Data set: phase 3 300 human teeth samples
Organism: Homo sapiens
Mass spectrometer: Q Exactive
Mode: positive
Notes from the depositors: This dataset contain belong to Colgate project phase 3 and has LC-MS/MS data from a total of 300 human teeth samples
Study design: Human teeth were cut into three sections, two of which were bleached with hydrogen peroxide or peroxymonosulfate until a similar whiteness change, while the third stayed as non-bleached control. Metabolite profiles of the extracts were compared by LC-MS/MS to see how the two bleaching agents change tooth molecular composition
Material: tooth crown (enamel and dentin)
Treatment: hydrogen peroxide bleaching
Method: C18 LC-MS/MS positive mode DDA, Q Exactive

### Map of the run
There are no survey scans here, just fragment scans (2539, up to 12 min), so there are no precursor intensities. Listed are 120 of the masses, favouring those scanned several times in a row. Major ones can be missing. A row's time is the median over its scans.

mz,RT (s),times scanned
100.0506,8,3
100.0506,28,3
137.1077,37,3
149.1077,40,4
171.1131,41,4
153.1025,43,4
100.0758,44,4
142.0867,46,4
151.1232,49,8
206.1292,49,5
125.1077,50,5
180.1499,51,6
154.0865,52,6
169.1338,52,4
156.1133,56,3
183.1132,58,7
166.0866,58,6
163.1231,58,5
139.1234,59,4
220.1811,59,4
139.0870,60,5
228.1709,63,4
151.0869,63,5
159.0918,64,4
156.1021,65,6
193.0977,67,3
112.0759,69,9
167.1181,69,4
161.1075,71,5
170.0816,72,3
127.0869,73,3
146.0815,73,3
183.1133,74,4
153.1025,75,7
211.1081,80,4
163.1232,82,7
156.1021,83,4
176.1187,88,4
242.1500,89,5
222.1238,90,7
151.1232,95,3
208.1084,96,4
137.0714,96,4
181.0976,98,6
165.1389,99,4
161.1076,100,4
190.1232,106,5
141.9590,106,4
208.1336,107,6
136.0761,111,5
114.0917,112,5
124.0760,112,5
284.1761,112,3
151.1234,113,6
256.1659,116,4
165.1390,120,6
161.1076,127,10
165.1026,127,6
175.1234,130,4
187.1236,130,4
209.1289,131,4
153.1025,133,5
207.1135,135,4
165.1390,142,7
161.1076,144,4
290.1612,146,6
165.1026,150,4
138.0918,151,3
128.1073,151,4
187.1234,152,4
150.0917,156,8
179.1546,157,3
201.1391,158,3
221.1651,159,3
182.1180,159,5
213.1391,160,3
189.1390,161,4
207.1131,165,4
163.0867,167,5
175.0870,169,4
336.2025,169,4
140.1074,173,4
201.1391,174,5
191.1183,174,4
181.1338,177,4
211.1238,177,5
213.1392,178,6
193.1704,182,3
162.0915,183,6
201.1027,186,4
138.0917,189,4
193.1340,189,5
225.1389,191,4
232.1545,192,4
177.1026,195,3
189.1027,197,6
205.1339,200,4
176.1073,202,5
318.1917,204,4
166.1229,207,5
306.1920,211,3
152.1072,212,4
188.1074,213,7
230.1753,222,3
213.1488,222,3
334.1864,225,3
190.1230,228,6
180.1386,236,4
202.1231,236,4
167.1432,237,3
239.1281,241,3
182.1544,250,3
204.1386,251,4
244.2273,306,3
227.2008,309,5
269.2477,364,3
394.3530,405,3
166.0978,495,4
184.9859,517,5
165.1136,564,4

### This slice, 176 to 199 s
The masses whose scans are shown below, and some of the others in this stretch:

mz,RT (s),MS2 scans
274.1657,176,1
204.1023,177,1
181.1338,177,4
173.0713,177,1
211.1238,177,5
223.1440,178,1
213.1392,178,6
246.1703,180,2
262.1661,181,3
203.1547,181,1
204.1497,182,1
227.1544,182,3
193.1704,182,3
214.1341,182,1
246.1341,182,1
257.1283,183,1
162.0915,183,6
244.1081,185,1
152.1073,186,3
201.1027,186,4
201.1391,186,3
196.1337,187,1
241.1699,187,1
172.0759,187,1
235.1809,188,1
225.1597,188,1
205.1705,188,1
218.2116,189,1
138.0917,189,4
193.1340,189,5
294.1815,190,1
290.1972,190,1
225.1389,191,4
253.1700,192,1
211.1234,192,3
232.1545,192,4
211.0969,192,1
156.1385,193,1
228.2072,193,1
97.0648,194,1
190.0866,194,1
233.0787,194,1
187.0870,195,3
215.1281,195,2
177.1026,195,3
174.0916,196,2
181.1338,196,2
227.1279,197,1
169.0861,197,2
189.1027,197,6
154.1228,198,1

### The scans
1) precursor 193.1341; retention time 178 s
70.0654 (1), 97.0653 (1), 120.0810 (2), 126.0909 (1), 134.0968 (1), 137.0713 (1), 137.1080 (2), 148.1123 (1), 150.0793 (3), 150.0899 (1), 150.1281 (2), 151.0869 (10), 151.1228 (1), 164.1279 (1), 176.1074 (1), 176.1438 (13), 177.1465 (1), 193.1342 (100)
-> Likely formula C11H16N2O ([M+H]+, ion C11H17N2O+).
Structure candidates for C11H16N2O [M+H]+, most likely first: Le-pyrrolopyrazine B, CC(C)Cc1ncc2n(c1=O)CCC2 (19%) | 3-propan-2-yl-3,4,6,7-tetrahydro-1H-quinoxalin-2-one, CC(C)C1NC2=CCCC=C2NC1=O (3%) | other (78%)
Peaks: 193.1342 C11H17N2O+ precursor | 176.1074 C11H14NO+ loss of NH3 | 151.1228 C9H15N2+ loss of C2H2O | 151.0869 C8H11N2O+ loss of C3H6 | 150.1281 C10H16N+ loss of HNCO | 150.0793 C8H10N2O+• | 148.1123 C10H14N+ loss of CH3NO | 137.1080 C8H13N2+ loss of C3H4O | 137.0713 C7H9N2O+ loss of C4H8 | 134.0968 C9H12N+ loss of C2H5NO | 126.0909 C7H12NO+ loss of C4H5N | 120.0810 C8H10N+ loss of C3H7NO | 97.0653 C6H9O+ loss of C5H8N2 | 70.0654 C4H8N+

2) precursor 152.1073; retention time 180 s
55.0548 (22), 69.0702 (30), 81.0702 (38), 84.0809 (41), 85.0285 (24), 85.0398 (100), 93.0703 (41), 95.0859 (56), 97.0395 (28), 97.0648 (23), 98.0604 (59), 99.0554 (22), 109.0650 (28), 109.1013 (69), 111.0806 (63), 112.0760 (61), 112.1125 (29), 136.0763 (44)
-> The ion is C9H14NO+.
Peaks: 136.0763 C8H10NO+ loss of CH4 | 112.0760 C6H10NO+ loss of C3H4 | 111.0806 C7H11O+ loss of C2H3N | 109.1013 C8H13+ loss of HNCO | 109.0650 C7H9O+ loss of C2H5N | 98.0604 C5H8NO+ loss of C4H6 | 97.0648 C6H9O+ loss of C3H5N | 95.0859 C7H11+ loss of C2H3NO | 93.0703 C7H9+ loss of C2H5NO | 84.0809 C5H10N+ loss of C4H4O | 81.0702 C6H9+ loss of C3H5NO | 69.0702 C5H9+ loss of C4H5NO | 55.0548 C4H7+ loss of C5H7NO

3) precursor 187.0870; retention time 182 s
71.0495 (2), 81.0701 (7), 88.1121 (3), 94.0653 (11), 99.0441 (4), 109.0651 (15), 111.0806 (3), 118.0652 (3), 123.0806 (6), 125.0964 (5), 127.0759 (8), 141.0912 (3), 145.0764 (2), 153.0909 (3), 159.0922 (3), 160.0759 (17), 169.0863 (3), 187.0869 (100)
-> Likely formula C11H10N2O ([M+H]+, ion C11H11N2O+). A better scan would help confirm this.
Peaks: 187.0869 C11H11N2O+ precursor | 160.0759 C10H10NO+ loss of HCN | 159.0922 C10H11N2+ loss of CO | 145.0764 C9H9N2+ loss of C2H2O | 118.0652 C8H8N+ loss of C3H3NO | 109.0651 C7H9O+ loss of C4H2N2 | 94.0653 C6H8N+ loss of C5H3NO | 71.0495 C4H7O+

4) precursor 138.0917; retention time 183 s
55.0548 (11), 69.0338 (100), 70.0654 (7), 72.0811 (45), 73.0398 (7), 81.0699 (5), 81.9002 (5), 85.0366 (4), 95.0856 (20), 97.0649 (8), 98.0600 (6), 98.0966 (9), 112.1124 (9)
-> The ion is C8H12NO+.
Peaks: 98.0600 C5H8NO+ loss of C3H4 | 97.0649 C6H9O+ loss of C2H3N | 95.0856 C7H11+ loss of HNCO | 81.0699 C6H9+ loss of C2H3NO | 72.0811 C4H10N+ loss of C4H2O | 70.0654 C4H8N+ loss of C4H4O | 69.0338 C4H5O+ loss of C4H7N | 55.0548 C4H7+ loss of C4H5NO

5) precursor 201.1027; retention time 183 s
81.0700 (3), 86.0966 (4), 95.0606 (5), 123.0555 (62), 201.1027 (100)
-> Likely formula C12H12N2O ([M+H]+, ion C12H13N2O+).
Peaks: 201.1027 C12H13N2O+ precursor | 123.0555 C6H7N2O+ loss of C6H6 | 95.0606 C5H7N2+ | 81.0700 C6H9+

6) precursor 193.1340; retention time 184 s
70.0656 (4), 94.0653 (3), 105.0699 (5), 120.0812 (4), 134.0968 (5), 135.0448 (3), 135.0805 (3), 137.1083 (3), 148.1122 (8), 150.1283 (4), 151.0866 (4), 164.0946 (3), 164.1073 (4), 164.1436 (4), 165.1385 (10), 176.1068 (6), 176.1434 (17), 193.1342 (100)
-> Ion formula probably C11H17N2O+. A better scan would help confirm this.
Peaks: 193.1342 C11H17N2O+ precursor | 176.1068 C11H14NO+ loss of NH3 | 165.1385 C10H17N2+ loss of CO | 164.1073 C10H14NO+ loss of CH3N | 164.0946 C9H12N2O+• | 151.0866 C8H11N2O+ loss of C3H6 | 150.1283 C10H16N+ loss of HNCO | 148.1122 C10H14N+ loss of CH3NO | 137.1083 C8H13N2+ loss of C3H4O | 135.0805 C9H11O+ loss of C2H6N2 | 134.0968 C9H12N+ loss of C2H5NO | 120.0812 C8H10N+ loss of C3H7NO | 105.0699 C8H9+ loss of C3H8N2O | 94.0653 C6H8N+ loss of C5H9NO | 70.0656 C4H8N+

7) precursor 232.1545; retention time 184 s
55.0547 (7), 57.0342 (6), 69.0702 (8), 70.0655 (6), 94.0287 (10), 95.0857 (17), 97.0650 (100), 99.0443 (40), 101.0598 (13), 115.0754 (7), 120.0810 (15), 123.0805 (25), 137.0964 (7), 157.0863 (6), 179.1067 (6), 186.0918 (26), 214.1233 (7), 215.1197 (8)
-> Likely formula C11H18O4 ([M+NH4]+, ion C11H22NO4+).
Peaks: 179.1067 C11H15O2+ loss of 2 H2O + NH3 | 157.0863 C8H13O3+ loss of C3H9NO | 137.0964 C9H13O+ | 123.0805 C8H11O+ | 115.0754 C6H11O2+ | 101.0598 C5H9O2+ | 99.0443 C5H7O2+ | 97.0650 C6H9O+ | 95.0857 C7H11+ | 69.0702 C5H9+ | 57.0342 C3H5O+ | 55.0547 C4H7+

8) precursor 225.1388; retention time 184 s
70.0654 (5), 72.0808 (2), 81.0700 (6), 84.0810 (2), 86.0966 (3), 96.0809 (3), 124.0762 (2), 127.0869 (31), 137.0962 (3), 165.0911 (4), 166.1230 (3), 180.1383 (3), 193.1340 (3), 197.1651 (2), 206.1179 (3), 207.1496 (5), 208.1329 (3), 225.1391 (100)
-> Low-mass fragments fit 86.0966 C5H12N+, 81.0700 C6H9+, 72.0808 C4H10N+. Formula: undetermined. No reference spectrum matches.

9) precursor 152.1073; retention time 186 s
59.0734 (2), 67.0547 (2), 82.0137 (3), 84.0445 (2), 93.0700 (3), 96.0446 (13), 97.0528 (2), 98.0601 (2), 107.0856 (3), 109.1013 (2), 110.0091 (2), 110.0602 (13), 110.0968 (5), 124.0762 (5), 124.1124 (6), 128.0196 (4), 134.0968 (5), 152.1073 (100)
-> The ion is C9H14NO+.
Peaks: 152.1073 C9H14NO+ precursor | 134.0968 C9H12N+ loss of H2O | 124.1124 C8H14N+ loss of CO | 124.0762 C7H10NO+ loss of C2H4 | 110.0968 C7H12N+ loss of C2H2O | 110.0602 C6H8NO+ loss of C3H6 | 109.1013 C8H13+ loss of HNCO | 107.0856 C8H11+ loss of CH3NO | 98.0601 C5H8NO+ loss of C4H6 | 96.0446 C5H6NO+ loss of C4H8 | 93.0700 C7H9+ loss of C2H5NO | 84.0445 C4H6NO+ loss of C5H8 | 67.0547 C5H7+ loss of C4H7NO

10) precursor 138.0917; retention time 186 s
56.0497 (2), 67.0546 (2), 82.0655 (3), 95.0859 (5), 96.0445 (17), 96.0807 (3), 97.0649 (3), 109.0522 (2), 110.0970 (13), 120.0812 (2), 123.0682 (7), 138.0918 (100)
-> The ion is C8H12NO+.
Peaks: 138.0918 C8H12NO+ precursor | 123.0682 C7H9NO+• | 120.0812 C8H10N+ loss of H2O | 110.0970 C7H12N+ loss of CO | 109.0522 C6H7NO+• | 97.0649 C6H9O+ loss of C2H3N | 96.0807 C6H10N+ loss of C2H2O | 96.0445 C5H6NO+ loss of C3H6 | 95.0859 C7H11+ loss of HNCO | 82.0655 C5H8N+ loss of C3H4O | 67.0546 C5H7+ loss of C3H5NO | 56.0497 C3H6N+ loss of C5H6O

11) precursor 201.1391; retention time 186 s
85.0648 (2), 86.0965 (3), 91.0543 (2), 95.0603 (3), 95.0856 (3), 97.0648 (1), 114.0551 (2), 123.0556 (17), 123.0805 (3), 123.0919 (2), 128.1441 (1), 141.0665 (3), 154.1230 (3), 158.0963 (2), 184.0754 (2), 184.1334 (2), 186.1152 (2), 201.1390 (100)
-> Ion formula probably C13H17N2+. A better scan would help confirm this.

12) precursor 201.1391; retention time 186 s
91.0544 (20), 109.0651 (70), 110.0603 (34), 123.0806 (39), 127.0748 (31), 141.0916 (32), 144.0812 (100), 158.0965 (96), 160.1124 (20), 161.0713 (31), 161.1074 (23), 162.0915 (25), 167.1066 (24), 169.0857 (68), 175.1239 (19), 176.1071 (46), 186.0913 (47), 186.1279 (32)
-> Ion formula probably C13H17N2+. A better scan would help confirm this. Much of the strong signal is not assigned to this ion.

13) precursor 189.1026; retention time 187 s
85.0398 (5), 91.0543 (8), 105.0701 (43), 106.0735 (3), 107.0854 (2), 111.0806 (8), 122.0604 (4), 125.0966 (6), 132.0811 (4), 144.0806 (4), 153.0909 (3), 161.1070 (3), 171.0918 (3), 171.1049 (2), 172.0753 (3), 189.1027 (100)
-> The ion is C11H13N2O+.
Peaks: 189.1027 C11H13N2O+ precursor | 172.0753 C11H10NO+ loss of NH3 | 171.0918 C11H11N2+ loss of H2O | 161.1070 C10H13N2+ loss of CO | 144.0806 C10H10N+ loss of CH3NO | 132.0811 C9H10N+ loss of C2H3NO | 122.0604 C7H8NO+ loss of C4H5N | 111.0806 C7H11O+ loss of C4H2N2 | 107.0854 C8H11+ loss of C3H2N2O | 105.0701 C8H9+ loss of C3H4N2O | 91.0543 C7H7+ loss of C4H6N2O | 85.0398 C3H5N2O+

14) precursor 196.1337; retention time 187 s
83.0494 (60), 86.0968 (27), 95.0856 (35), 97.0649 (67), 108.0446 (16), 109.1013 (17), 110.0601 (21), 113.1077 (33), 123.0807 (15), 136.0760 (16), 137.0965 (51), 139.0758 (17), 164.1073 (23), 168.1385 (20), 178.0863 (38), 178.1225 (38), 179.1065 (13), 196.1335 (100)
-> The ion is C11H18NO2+.
Peaks: 196.1335 C11H18NO2+ precursor | 179.1065 C11H15O2+ loss of NH3 | 178.1225 C11H16NO+ loss of H2O | 168.1385 C10H18NO+ loss of CO | 164.1073 C10H14NO+ loss of CH4O | 139.0758 C8H11O2+ loss of C3H7N | 137.0965 C9H13O+ loss of C2H5NO | 136.0760 C8H10NO+ loss of C3H8O | 123.0807 C8H11O+ loss of C3H7NO | 110.0601 C6H8NO+ loss of C5H10O | 109.1013 C8H13+ loss of C3H5NO2 | 108.0446 C6H6NO+ loss of C5H12O | 97.0649 C6H9O+ loss of C5H9NO | 95.0856 C7H11+ | 86.0968 C5H12N+ | 83.0494 C5H7O+

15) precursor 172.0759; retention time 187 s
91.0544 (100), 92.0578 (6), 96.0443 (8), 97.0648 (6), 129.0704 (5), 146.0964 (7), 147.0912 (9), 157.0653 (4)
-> The ion is C11H10NO+.
Peaks: 129.0704 C10H9+ loss of HNCO | 96.0443 C5H6NO+ loss of C6H4 | 91.0544 C7H7+ loss of C4H3NO

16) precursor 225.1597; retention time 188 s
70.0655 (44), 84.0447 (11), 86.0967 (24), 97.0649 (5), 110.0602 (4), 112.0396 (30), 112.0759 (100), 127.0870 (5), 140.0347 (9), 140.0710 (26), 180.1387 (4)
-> The ion is C12H21N2O2+.
Peaks: 180.1387 C11H18NO+ loss of CH3NO | 140.0710 C7H10NO2+ loss of C5H11N | 127.0870 C6H11N2O+ loss of C6H10O | 112.0759 C6H10NO+ | 112.0396 C5H6NO2+ | 110.0602 C6H8NO+ | 97.0649 C6H9O+ | 86.0967 C5H12N+ | 84.0447 C4H6NO+ | 70.0655 C4H8N+

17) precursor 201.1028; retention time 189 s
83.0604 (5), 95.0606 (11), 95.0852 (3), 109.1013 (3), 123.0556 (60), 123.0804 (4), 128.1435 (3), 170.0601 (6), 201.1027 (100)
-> The ion is C12H13N2O+.
Peaks: 201.1027 C12H13N2O+ precursor | 170.0601 C11H8NO+ loss of CH5N | 123.0804 C8H11O+ loss of C4H2N2 | 123.0556 C6H7N2O+ loss of C6H6 | 95.0606 C5H7N2+ | 83.0604 C4H7N2+

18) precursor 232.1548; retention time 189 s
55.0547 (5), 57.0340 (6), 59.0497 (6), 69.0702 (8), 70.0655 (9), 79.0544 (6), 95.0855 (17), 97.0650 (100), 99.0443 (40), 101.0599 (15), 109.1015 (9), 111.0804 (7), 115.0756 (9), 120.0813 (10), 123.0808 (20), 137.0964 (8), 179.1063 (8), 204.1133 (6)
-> Likely formula C11H18O4 ([M+NH4]+, ion C11H22NO4+).
Peaks: 179.1063 C11H15O2+ loss of 2 H2O + NH3 | 137.0964 C9H13O+ | 123.0808 C8H11O+ | 115.0756 C6H11O2+ | 111.0804 C7H11O+ | 109.1015 C8H13+ | 101.0599 C5H9O2+ | 99.0443 C5H7O2+ | 97.0650 C6H9O+ | 95.0855 C7H11+ | 79.0544 C6H7+ | 69.0702 C5H9+ | 59.0497 C3H7O+ | 57.0340 C3H5O+ | 55.0547 C4H7+

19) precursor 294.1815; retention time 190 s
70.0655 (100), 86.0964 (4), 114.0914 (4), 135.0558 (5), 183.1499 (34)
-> Precursor ion composition C15H24N3O3+; no structure assigned.
Peaks: 183.1499 C10H19N2O+ | 135.0558 C7H7N2O+ | 114.0914 C6H12NO+ | 86.0964 C5H12N+ | 70.0655 C4H8N+

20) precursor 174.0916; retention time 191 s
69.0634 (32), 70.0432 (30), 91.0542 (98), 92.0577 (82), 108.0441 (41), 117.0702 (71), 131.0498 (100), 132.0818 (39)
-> The ion is C11H12NO+.
Peaks: 132.0818 C9H10N+ loss of C2H2O | 131.0498 C9H7O+ loss of C2H5N | 117.0702 C9H9+ loss of C2H3NO | 108.0441 C6H6NO+ loss of C5H6 | 91.0542 C7H7+ loss of C4H5NO

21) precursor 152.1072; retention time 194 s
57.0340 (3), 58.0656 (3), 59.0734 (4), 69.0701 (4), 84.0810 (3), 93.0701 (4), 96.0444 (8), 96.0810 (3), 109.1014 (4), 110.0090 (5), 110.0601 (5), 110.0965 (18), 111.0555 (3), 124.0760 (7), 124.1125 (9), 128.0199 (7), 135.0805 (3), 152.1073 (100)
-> The ion is C9H14NO+.
Peaks: 152.1073 C9H14NO+ precursor | 135.0805 C9H11O+ loss of NH3 | 124.1125 C8H14N+ loss of CO | 124.0760 C7H10NO+ loss of C2H4 | 110.0965 C7H12N+ loss of C2H2O | 110.0601 C6H8NO+ loss of C3H6 | 109.1014 C8H13+ loss of HNCO | 96.0810 C6H10N+ loss of C3H4O | 96.0444 C5H6NO+ loss of C4H8 | 93.0701 C7H9+ loss of C2H5NO | 84.0810 C5H10N+ loss of C4H4O | 69.0701 C5H9+ loss of C4H5NO | 58.0656 C3H8N+ loss of C6H6O | 57.0340 C3H5O+ loss of C6H9N

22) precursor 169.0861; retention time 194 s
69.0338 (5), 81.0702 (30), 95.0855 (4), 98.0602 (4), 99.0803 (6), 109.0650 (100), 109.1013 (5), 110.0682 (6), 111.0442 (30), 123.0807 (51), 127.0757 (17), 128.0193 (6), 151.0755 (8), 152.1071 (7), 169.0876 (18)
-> The ion is C9H13O3+.
Peaks: 169.0876 C9H13O3+ precursor | 151.0755 C9H11O2+ loss of H2O | 127.0757 C7H11O2+ loss of C2H2O | 123.0807 C8H11O+ loss of CH2O2 | 111.0442 C6H7O2+ loss of C3H6O | 109.0650 C7H9O+ loss of C2H4O2 | 99.0803 C6H11O+ loss of C3H2O2 | 95.0855 C7H11+ loss of C2H2O3 | 81.0702 C6H9+ loss of C3H4O3 | 69.0338 C4H5O+

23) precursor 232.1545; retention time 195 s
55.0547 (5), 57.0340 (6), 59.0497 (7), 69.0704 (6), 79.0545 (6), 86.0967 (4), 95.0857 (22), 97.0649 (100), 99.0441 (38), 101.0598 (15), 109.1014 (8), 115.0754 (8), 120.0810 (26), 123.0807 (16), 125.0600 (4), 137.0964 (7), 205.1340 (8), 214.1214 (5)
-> The ion is C11H22NO4+.
Peaks: 137.0964 C9H13O+ | 125.0600 C7H9O2+ | 123.0807 C8H11O+ | 115.0754 C6H11O2+ | 109.1014 C8H13+ | 101.0598 C5H9O2+ | 99.0441 C5H7O2+ | 97.0649 C6H9O+ | 95.0857 C7H11+ | 79.0545 C6H7+ | 69.0704 C5H9+ | 59.0497 C3H7O+ | 57.0340 C3H5O+ | 55.0547 C4H7+

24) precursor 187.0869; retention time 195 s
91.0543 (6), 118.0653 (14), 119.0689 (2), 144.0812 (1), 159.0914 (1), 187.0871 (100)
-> Likely formula C11H10N2O ([M+H]+, ion C11H11N2O+).
Structure candidates for C11H10N2O [M+H]+, most likely first: 4-benzylidene-2-methyl-1H-imidazol-5-one, CC1=NC(=Cc2ccccc2)C(=O)N1 (28%) | other (72%)
Peaks: 187.0871 C11H11N2O+ precursor | 159.0914 C10H11N2+ loss of CO | 144.0812 C10H10N+ loss of HNCO | 118.0653 C8H8N+ loss of C3H3NO | 91.0543 C7H7+ loss of C4H4N2O

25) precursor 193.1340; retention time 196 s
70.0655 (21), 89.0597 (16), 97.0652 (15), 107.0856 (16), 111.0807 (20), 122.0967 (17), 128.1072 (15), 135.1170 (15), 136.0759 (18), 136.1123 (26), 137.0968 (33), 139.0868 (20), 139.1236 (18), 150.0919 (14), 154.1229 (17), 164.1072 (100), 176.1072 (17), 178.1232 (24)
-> Ion formula probably C11H17N2O+.
Peaks: 176.1072 C11H14NO+ loss of NH3 | 164.1072 C10H14NO+ loss of CH3N | 154.1229 C9H16NO+ loss of C2HN | 150.0919 C9H12NO+ loss of C2H5N | 139.1236 C8H15N2+ loss of C3H2O | 139.0868 C7H11N2O+ loss of C4H6 | 137.0968 C9H13O+ loss of C2H4N2 | 136.1123 C9H14N+ loss of C2H3NO | 136.0759 C8H10NO+ loss of C3H7N | 135.1170 C10H15+ loss of CH2N2O | 128.1072 C7H14NO+ loss of C4H3N | 122.0967 C8H12N+ loss of C3H5NO | 111.0807 C7H11O+ loss of C4H6N2 | 107.0856 C8H11+ loss of C3H6N2O | 97.0652 C6H9O+ loss of C5H8N2 | 70.0655 C4H8N+

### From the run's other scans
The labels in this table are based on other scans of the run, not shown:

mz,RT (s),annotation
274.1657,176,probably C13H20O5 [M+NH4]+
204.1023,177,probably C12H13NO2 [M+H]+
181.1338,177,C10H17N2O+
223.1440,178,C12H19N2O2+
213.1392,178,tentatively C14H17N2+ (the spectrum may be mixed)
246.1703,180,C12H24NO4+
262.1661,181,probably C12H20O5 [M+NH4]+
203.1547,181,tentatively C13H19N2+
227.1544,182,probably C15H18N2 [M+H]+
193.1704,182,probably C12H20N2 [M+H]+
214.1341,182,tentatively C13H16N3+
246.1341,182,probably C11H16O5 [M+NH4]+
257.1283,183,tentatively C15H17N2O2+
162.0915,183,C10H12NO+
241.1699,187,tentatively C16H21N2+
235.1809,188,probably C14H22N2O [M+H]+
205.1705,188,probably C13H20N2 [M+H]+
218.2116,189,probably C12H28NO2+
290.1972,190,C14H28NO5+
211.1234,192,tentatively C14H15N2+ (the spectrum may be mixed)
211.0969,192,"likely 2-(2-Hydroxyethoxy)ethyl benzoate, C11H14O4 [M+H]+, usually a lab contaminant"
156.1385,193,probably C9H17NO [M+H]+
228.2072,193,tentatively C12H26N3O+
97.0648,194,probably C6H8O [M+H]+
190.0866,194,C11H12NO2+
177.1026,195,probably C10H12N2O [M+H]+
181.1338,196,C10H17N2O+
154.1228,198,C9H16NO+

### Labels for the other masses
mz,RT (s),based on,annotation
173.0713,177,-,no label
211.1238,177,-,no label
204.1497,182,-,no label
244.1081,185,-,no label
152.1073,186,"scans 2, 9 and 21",C9H14NO+
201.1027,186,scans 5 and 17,probably C12H12N2O [M+H]+
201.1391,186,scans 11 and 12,tentatively C13H17N2+
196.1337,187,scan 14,C11H18NO2+
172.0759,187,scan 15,C11H10NO+
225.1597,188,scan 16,C12H21N2O2+
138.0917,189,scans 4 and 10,C8H12NO+
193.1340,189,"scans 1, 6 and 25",probably C11H16N2O [M+H]+
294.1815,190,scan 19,C15H24N3O3+
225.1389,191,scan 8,no label
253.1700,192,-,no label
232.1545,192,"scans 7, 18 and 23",probably C11H18O4 [M+NH4]+
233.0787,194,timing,"probably [M+Na]+ of the molecule that gives 211.0969 (likely 2-(2-Hydroxyethoxy)ethyl benzoate), usually a lab contaminant"
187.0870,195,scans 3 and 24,probably C11H10N2O [M+H]+
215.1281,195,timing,probably [M+H]+ of the molecule that gives 232.1545 (C11H18O4)
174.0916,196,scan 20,C11H12NO+
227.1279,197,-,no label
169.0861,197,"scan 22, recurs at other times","C9H13O3+ (perhaps background, or a peak's tail)"
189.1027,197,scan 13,C11H13N2O+

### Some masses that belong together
- At 192 s, 2 masses probably come from one molecule, C11H18O4: 232.1545 [M+NH4]+ and 215.1281 [M+H]+.
- At 192 s, 2 masses probably come from one molecule, likely 2-(2-Hydroxyethoxy)ethyl benzoate (C11H14O4), usually a lab contaminant: 211.0969 [M+H]+ and 233.0787 [M+Na]+.